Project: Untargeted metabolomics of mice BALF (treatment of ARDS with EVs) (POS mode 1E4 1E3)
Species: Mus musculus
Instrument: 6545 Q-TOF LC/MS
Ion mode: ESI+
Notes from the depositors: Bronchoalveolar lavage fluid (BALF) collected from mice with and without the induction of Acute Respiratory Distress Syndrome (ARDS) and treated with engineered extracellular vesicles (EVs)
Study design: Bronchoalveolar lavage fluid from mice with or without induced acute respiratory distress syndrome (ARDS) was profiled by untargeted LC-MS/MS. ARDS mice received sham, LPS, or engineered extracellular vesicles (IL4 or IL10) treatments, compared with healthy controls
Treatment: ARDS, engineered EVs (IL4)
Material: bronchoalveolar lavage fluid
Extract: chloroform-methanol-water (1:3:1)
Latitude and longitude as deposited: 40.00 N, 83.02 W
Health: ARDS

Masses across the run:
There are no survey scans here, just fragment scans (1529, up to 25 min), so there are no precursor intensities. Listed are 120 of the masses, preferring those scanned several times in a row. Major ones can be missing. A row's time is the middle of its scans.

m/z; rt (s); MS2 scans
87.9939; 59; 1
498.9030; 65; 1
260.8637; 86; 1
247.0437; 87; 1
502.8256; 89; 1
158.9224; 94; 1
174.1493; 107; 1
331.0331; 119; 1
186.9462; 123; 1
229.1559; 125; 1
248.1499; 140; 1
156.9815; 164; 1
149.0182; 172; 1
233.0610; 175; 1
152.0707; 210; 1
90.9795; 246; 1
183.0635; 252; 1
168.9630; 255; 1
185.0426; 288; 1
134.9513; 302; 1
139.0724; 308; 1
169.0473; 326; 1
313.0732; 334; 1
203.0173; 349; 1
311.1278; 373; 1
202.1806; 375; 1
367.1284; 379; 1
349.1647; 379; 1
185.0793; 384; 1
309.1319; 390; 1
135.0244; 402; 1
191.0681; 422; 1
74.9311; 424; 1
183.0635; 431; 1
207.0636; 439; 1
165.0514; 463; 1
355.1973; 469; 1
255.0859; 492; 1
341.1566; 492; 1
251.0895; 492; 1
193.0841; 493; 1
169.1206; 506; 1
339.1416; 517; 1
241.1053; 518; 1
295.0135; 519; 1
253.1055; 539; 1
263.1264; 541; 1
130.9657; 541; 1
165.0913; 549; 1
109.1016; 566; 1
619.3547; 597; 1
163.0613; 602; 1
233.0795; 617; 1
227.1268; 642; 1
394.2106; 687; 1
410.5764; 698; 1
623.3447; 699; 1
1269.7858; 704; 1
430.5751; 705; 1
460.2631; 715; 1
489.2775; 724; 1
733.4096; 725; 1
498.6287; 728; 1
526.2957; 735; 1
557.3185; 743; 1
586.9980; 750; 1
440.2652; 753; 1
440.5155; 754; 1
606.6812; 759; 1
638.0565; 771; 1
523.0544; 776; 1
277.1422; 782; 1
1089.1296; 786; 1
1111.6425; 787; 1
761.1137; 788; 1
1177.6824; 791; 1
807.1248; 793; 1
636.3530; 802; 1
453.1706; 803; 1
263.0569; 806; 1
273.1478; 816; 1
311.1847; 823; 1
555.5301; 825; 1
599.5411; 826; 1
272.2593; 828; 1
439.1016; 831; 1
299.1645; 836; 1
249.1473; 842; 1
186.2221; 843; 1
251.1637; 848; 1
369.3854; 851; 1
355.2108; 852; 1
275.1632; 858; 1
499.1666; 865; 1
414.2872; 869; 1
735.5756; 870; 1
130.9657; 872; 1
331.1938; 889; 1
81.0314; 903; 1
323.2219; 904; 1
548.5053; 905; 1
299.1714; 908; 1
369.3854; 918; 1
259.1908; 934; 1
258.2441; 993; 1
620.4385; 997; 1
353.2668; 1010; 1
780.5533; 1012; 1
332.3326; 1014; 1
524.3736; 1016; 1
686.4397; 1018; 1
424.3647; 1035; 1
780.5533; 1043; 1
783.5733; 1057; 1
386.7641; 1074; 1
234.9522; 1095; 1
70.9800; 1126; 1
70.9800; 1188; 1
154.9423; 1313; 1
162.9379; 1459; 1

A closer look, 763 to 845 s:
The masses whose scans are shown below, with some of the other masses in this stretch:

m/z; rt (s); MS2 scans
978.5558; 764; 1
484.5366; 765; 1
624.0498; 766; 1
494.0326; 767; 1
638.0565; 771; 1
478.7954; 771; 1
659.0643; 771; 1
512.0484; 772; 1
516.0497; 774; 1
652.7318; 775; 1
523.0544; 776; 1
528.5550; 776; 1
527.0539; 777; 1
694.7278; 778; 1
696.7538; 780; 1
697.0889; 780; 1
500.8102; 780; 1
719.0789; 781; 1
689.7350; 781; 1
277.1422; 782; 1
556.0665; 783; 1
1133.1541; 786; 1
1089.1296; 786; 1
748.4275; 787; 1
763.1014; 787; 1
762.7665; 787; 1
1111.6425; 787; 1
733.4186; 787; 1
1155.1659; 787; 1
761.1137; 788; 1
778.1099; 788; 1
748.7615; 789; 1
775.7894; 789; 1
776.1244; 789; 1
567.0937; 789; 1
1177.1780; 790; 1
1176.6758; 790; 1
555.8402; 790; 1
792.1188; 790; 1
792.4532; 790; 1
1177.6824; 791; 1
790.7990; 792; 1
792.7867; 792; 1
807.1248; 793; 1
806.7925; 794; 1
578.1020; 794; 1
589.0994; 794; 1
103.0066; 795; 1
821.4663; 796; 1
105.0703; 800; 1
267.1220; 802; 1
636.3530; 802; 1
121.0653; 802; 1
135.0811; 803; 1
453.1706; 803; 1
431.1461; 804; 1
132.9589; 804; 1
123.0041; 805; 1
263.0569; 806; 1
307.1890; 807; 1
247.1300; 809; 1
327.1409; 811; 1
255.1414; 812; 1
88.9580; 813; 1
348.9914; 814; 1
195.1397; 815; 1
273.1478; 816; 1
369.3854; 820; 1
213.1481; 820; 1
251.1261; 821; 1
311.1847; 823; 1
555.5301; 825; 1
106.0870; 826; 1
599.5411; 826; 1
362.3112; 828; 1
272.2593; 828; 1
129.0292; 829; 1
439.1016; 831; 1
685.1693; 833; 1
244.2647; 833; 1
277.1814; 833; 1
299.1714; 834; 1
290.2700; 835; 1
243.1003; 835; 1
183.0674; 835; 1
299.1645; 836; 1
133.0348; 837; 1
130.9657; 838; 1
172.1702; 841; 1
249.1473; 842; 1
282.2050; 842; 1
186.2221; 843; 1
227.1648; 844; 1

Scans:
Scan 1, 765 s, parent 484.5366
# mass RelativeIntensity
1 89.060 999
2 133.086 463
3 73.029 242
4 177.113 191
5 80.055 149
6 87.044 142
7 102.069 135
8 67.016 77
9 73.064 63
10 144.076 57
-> Unknown.

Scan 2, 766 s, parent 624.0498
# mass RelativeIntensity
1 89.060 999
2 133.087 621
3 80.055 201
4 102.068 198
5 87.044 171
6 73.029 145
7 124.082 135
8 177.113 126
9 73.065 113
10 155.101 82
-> No annotation.

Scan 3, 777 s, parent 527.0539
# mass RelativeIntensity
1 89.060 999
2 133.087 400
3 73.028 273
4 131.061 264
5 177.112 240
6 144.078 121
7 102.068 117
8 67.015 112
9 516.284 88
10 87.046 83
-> Unassigned.

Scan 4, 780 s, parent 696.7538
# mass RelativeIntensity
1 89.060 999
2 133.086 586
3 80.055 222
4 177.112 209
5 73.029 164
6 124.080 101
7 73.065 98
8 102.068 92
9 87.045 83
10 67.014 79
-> Not annotated.

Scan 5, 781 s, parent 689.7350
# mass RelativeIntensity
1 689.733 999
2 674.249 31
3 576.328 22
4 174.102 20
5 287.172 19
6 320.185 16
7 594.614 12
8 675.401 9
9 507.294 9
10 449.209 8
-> Not annotated.

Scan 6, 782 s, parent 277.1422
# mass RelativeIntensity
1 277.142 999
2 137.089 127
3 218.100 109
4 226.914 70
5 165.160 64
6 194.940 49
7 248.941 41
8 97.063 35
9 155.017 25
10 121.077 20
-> Ion formula probably C14H22NaO4+. Another ion of the same compound would help confirm this.

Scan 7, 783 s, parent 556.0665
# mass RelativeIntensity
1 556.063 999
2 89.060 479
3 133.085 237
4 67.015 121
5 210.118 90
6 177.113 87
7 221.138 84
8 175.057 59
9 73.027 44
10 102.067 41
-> Ion formula probably C22H18Cl2F6N3O3+. This scan alone may not settle the call.
Annotated peaks:
- 556.063 C22H18Cl2F6N3O3+ precursor
- 102.067 C3H8N3O+
Possible structures for C22H17Cl2F6N3O3 [M+H]+ (probability):
- Fluralaner, Cc1cc(C2=NOC(c3cc(Cl)cc(Cl)c3)(C(F)(F)F)C2)ccc1C(=O)NCC(O)=NCC(F)(F)F 28%
- not listed 72%

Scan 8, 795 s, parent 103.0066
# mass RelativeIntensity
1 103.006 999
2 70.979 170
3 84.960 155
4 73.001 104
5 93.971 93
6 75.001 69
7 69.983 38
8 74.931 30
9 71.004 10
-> Reads as inorganic or metal-containing ion.

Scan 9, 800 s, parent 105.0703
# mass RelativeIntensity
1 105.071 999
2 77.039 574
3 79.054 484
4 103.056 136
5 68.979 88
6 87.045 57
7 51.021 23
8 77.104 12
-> Composition C8H9+; not identified further.
Annotated peaks:
- 105.071 C8H9+ precursor
- 79.054 C6H7+ (loss of C2H2)
- 77.039 C6H5+ (loss of C2H4)

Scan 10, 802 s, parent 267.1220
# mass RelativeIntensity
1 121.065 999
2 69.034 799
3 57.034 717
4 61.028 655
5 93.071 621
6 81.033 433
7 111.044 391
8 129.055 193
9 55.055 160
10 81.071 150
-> Composition C14H19O5+; not identified further.
Annotated peaks:
- 129.055 C6H9O3+ (loss of C8H10O2)
- 121.065 C8H9O+ (loss of C6H10O4)
- 111.044 C6H7O2+ (loss of C8H12O3)
- 93.071 C7H9+ (loss of C7H10O5)
- 81.033 C5H5O+ (loss of C9H14O4)
- 69.034 C4H5O+ (loss of C10H14O4)
- 61.028 C2H5O2+
- 57.034 C3H5O+
- 55.055 C4H7+
Possible structures for C14H20O6 [M+H-H2O]+ (probability):
- Cc1ccc(C2OC(CO)C(O)C(C(O)CO)O2)cc1 6%
- Cc1ccc(C2OCC(O)C(C(O)C(O)CO)O2)cc1 6%
- not listed 88%

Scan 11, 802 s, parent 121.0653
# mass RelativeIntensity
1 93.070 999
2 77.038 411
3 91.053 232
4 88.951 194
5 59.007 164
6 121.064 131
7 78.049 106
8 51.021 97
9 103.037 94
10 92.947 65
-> Ion formula probably C8H9O+. This scan alone may not settle the call.
Annotated peaks:
- 121.064 C8H9O+ precursor
- 93.070 C7H9+ (loss of CO)
- 77.038 C6H5+ (loss of C2H4O)

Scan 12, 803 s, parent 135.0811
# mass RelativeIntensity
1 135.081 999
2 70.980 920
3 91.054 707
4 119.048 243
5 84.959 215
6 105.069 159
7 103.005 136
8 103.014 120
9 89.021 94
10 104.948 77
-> Ion C9H11O+, likely [M+H]+ of C9H10O; structure open.

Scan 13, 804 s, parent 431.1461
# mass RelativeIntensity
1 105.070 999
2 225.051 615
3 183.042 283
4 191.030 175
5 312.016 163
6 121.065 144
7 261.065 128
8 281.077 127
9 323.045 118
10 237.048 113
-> Not annotated.

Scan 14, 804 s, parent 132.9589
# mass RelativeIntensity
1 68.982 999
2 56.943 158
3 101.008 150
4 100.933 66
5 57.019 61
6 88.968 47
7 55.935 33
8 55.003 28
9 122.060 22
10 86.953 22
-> Reads as inorganic or metal-containing ion.

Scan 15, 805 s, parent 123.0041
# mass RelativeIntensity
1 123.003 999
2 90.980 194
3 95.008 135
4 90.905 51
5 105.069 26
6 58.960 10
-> Reads as inorganic or metal-containing ion.

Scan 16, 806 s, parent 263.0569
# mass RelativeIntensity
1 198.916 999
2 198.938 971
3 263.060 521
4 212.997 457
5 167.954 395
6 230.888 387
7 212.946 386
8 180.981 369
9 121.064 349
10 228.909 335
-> Reads as inorganic or metal-containing ion.

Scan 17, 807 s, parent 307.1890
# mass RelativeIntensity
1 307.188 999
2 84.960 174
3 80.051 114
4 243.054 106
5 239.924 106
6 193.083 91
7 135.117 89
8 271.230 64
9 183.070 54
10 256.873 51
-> No confident match or formula.

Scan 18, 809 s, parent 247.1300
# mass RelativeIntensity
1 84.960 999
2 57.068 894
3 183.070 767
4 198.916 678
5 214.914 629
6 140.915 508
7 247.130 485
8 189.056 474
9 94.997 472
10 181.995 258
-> Unknown.

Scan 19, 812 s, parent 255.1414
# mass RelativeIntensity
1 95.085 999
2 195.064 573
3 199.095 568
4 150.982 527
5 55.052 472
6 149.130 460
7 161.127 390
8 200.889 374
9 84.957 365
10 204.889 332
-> Not annotated.

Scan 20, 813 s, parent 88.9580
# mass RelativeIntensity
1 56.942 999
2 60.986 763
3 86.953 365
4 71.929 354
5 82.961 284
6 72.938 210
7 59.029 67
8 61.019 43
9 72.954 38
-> Reads as inorganic or metal-containing ion.

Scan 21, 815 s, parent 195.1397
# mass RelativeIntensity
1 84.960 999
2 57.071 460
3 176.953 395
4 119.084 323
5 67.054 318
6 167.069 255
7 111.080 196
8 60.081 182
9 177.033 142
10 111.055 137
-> Ion formula probably C12H19O2+. This scan alone may not settle the call. Much of the strong signal is not assigned to this ion.

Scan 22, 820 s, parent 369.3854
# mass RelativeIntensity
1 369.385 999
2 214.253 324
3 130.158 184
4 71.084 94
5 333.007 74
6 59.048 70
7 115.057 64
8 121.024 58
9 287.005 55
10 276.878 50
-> Ion formula probably C23H49N2O+.

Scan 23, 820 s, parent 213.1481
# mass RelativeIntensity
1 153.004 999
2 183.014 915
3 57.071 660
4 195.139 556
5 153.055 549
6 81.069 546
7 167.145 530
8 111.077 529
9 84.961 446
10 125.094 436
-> Unassigned.

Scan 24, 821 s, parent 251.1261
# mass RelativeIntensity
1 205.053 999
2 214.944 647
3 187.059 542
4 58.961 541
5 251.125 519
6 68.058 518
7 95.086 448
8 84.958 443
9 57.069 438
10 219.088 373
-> No annotation.

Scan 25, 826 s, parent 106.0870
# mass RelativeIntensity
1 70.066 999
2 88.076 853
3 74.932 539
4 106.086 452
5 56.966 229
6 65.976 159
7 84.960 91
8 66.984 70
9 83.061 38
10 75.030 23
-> Likely Diethanolamine, OCCNCCO (C4H11NO2, [M+H]+). Likely class: Organonitrogen compounds. This scan alone may not settle the call.
Annotated peaks:
- 106.086 C4H12NO2+ precursor
- 88.076 C4H10NO+ (loss of H2O)
- 70.066 C4H8N+ (loss of 2 H2O)
Possible structures for C4H11NO2 [M+H]+ (probability):
- Diethanolamine, OCCNCCO 89%
- not listed 11%

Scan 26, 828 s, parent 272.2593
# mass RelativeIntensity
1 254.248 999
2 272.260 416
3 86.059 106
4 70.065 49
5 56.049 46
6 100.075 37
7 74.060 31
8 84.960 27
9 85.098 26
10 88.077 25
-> Ion C16H34NO2+, likely [M+H]+ of C16H33NO2; structure open.
Annotated peaks:
- 272.260 C16H34NO2+ precursor
- 254.248 C16H32NO+ (loss of H2O)
- 86.059 C4H8NO+ (loss of C12H26O)
- 70.065 C4H8N+
- 56.049 C3H6N+
Possible structures for C16H33NO2 [M+H]+ (probability):
- CCCCCCCCCCCCN1CCOC(O)C1 (in silico) 11%
- not listed 89%

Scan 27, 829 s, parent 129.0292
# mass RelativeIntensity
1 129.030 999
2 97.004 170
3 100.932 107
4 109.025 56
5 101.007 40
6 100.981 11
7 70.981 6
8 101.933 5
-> Reads as inorganic or metal-containing ion. This scan alone may not settle the call.

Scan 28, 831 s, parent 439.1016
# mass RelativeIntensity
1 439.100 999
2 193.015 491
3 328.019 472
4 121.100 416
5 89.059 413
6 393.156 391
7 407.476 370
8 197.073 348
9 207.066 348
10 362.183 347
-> Ion formula probably C21H20NaO9+. This scan alone may not settle the call.

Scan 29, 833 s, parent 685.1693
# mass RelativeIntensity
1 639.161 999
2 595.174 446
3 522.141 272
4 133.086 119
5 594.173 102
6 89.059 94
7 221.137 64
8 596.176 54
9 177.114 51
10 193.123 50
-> Mass differences fit CH2O2 to 639.161.

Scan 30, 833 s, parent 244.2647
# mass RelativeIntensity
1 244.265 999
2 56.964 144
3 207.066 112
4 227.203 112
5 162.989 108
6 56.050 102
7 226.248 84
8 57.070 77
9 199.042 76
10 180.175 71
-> Ion formula probably C15H34NO+.

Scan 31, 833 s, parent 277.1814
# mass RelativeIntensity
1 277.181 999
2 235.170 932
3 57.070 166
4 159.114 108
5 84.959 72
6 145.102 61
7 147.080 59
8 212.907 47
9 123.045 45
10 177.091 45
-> Ion C17H25O3+, likely [M+H]+ of C17H24O3; structure open.
Annotated peaks:
- 277.181 C17H25O3+ precursor
- 235.170 C15H23O2+ (loss of C2H2O)
- 177.091 C11H13O2+ (loss of C6H12O)
- 147.080 C10H11O+ (loss of C7H14O2)
- 145.102 C11H13+ (loss of C6H12O3)
- 57.070 C4H9+
Possible structures for C17H24O3 [M+H]+ (probability):
- CC(=O)OC1CC(C)C2C3C1C2(C)C=CC(=O)C3(C)C 26%
- (2,6-ditert-butyl-4-formylphenyl) acetate, CC(=O)Oc1c(C(C)(C)C)cc(C=O)cc1C(C)(C)C 6%
- (6-tert-butyl-2,2,4-trimethyl-3H-1-benzofuran-5-yl) acetate, CC(=O)Oc1c(C(C)(C)C)cc2c(c1C)CC(C)(C)O2 4%
- not listed 64%

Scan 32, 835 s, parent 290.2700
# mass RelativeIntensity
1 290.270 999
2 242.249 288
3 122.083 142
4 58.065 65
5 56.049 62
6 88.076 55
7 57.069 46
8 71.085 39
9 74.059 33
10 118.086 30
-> Tentatively N,N-bis(2-hydroxyethyl)dodecan-1-amine oxide, CCCCCCCCCCCC[N+]([O-])(CCO)CCO or a related isomer (C16H35NO3, [M+H]+). Likely class: Organonitrogen compounds.
Annotated peaks:
- 290.270 C16H36NO3+ precursor
- 242.249 C15H32NO+ (loss of CH4O2)
- 118.086 C5H12NO2+ (loss of C11H24O)
- 88.076 C4H10NO+
- 74.059 C3H8NO+
- 71.085 C5H11+
- 58.065 C3H8N+
- 56.049 C3H6N+
Possible structures for C16H35NO3 [M+H]+ (probability):
- N,N-bis(2-hydroxyethyl)dodecan-1-amine oxide, CCCCCCCCCCCC[N+]([O-])(CCO)CCO 49%
- not listed 51%

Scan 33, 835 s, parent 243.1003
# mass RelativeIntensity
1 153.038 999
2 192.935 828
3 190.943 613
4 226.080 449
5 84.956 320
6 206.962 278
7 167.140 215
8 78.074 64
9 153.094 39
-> Composition C13H16NaO3+; not identified further. Another ion of the same compound would help confirm this. Much of the strong signal is not assigned to this ion.

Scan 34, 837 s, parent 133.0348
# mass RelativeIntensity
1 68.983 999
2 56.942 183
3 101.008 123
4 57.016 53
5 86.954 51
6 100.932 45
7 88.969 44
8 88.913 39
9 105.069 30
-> Reads as magnesium adduct ion (MgC3H9O4+).

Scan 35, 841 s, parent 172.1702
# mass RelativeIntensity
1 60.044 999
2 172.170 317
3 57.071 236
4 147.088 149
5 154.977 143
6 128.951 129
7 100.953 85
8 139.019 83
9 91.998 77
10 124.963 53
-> Ion C10H22NO+, likely [M+H]+ of C10H21NO; structure open. Likely class: Carboxylic acids and derivatives.
Annotated peaks:
- 172.170 C10H22NO+ precursor
- 60.044 C2H6NO+ (loss of C8H16)
- 57.071 C4H9+ (loss of C6H13NO)
Possible structures for C10H21NO [M+H]+ (probability):
- WS-23, CNC(=O)C(C)(C(C)C)C(C)C 28%
- N-tert-butyl-N-(2-methylpropyl)acetamide, CC(=O)N(CC(C)C)C(C)(C)C 4%
- not listed 68%

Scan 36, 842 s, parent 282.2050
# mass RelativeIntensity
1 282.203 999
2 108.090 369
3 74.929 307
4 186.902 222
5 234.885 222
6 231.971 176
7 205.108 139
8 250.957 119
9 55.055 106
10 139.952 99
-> No annotation.

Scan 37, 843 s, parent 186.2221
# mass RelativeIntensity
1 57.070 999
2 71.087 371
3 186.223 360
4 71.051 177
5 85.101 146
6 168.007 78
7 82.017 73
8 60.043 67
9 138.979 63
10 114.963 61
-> Composition C12H28N+; not identified further. May be an in-source fragment.
Annotated peaks:
- 186.223 C12H28N+ precursor
- 85.101 C6H13+ (loss of C6H15N)
- 57.070 C4H9+ (loss of C8H19N)

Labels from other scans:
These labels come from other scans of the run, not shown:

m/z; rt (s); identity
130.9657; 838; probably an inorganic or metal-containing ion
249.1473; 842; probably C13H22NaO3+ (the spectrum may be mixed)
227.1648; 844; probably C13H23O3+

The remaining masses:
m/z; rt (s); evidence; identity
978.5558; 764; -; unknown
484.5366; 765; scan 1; unknown
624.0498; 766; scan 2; unknown
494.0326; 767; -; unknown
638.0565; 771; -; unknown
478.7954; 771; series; likely a PEG-type polymer or detergent, one of a series with steps of C2H4O
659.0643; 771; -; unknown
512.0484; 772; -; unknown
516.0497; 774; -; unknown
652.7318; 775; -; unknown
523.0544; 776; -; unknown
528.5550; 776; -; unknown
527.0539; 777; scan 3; unknown
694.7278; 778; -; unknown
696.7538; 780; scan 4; unknown
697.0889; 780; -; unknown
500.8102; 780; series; likely a PEG-type polymer or detergent, one of a series with steps of C2H4O
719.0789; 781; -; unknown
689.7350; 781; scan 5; unknown
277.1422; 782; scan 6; tentatively C14H22NaO4+
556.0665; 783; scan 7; tentatively C22H18Cl2F6N3O3+
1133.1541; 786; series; likely a PEG-type polymer or detergent, one of a series with steps of C2H4O
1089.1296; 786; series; likely a PEG-type polymer or detergent, one of a series with steps of C2H4O
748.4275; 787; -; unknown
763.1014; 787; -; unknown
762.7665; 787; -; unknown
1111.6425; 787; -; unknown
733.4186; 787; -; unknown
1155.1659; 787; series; likely a PEG-type polymer or detergent, one of a series with steps of C2H4O
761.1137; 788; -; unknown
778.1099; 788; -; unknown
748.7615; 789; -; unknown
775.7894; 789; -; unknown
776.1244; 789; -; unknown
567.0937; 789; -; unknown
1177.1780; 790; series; likely a PEG-type polymer or detergent, one of a series with steps of C2H4O
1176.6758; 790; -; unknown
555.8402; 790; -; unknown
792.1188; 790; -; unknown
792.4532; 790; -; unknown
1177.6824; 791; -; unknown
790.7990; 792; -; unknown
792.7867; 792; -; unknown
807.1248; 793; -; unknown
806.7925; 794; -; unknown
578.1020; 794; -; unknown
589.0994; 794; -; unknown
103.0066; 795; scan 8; probably an inorganic or metal-containing ion
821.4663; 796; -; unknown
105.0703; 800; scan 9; C8H9+
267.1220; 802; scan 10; C14H19O5+
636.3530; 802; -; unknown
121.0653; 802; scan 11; tentatively C8H9O+
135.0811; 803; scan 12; probably C9H10O [M+H]+
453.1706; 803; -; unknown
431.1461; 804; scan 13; unknown
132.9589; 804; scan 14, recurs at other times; probably an inorganic or metal-containing ion (perhaps background, or a peak's tail)
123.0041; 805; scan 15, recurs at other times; probably an inorganic or metal-containing ion (perhaps background, or a peak's tail)
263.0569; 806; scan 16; probably an inorganic or metal-containing ion
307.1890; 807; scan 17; unknown
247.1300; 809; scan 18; unknown
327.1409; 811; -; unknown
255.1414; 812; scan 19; unknown
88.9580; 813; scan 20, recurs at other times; probably an inorganic or metal-containing ion (perhaps background, or a peak's tail)
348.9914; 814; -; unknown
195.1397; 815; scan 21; tentatively C12H19O2+ (the spectrum may be mixed)
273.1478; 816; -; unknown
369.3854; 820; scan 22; tentatively C23H49N2O+
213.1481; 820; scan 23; unknown
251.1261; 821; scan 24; unknown
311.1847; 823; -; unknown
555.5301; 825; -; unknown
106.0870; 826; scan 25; likely Diethanolamine, C4H11NO2 [M+H]+, usually a lab contaminant
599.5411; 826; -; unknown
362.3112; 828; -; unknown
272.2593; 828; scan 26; probably C16H33NO2 [M+H]+
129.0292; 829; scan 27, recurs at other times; probably an inorganic or metal-containing ion (perhaps background, or a peak's tail)
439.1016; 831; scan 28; tentatively C21H20NaO9+
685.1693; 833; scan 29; unknown
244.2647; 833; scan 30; tentatively C15H34NO+
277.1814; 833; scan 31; probably C17H24O3 [M+H]+
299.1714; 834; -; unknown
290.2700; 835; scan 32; tentatively N,N-bis(2-hydroxyethyl)dodecan-1-amine oxide or an isomer, C16H35NO3 [M+H]+, usually a lab contaminant
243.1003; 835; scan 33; probably C13H16NaO3+ (the spectrum may be mixed)
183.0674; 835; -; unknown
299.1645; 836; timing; probably [M+Na]+ of the molecule that gives 277.1814 (C17H24O3)
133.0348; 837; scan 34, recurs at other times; probably a magnesium adduct ion (perhaps background, or a peak's tail)
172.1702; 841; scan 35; probably C10H21NO [M+H]+
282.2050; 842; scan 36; unknown
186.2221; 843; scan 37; probably C12H28N+

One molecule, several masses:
- At 833 s, 2 masses probably come from one molecule, C17H24O3: 277.1814 [M+H]+ and 299.1645 [M+Na]+.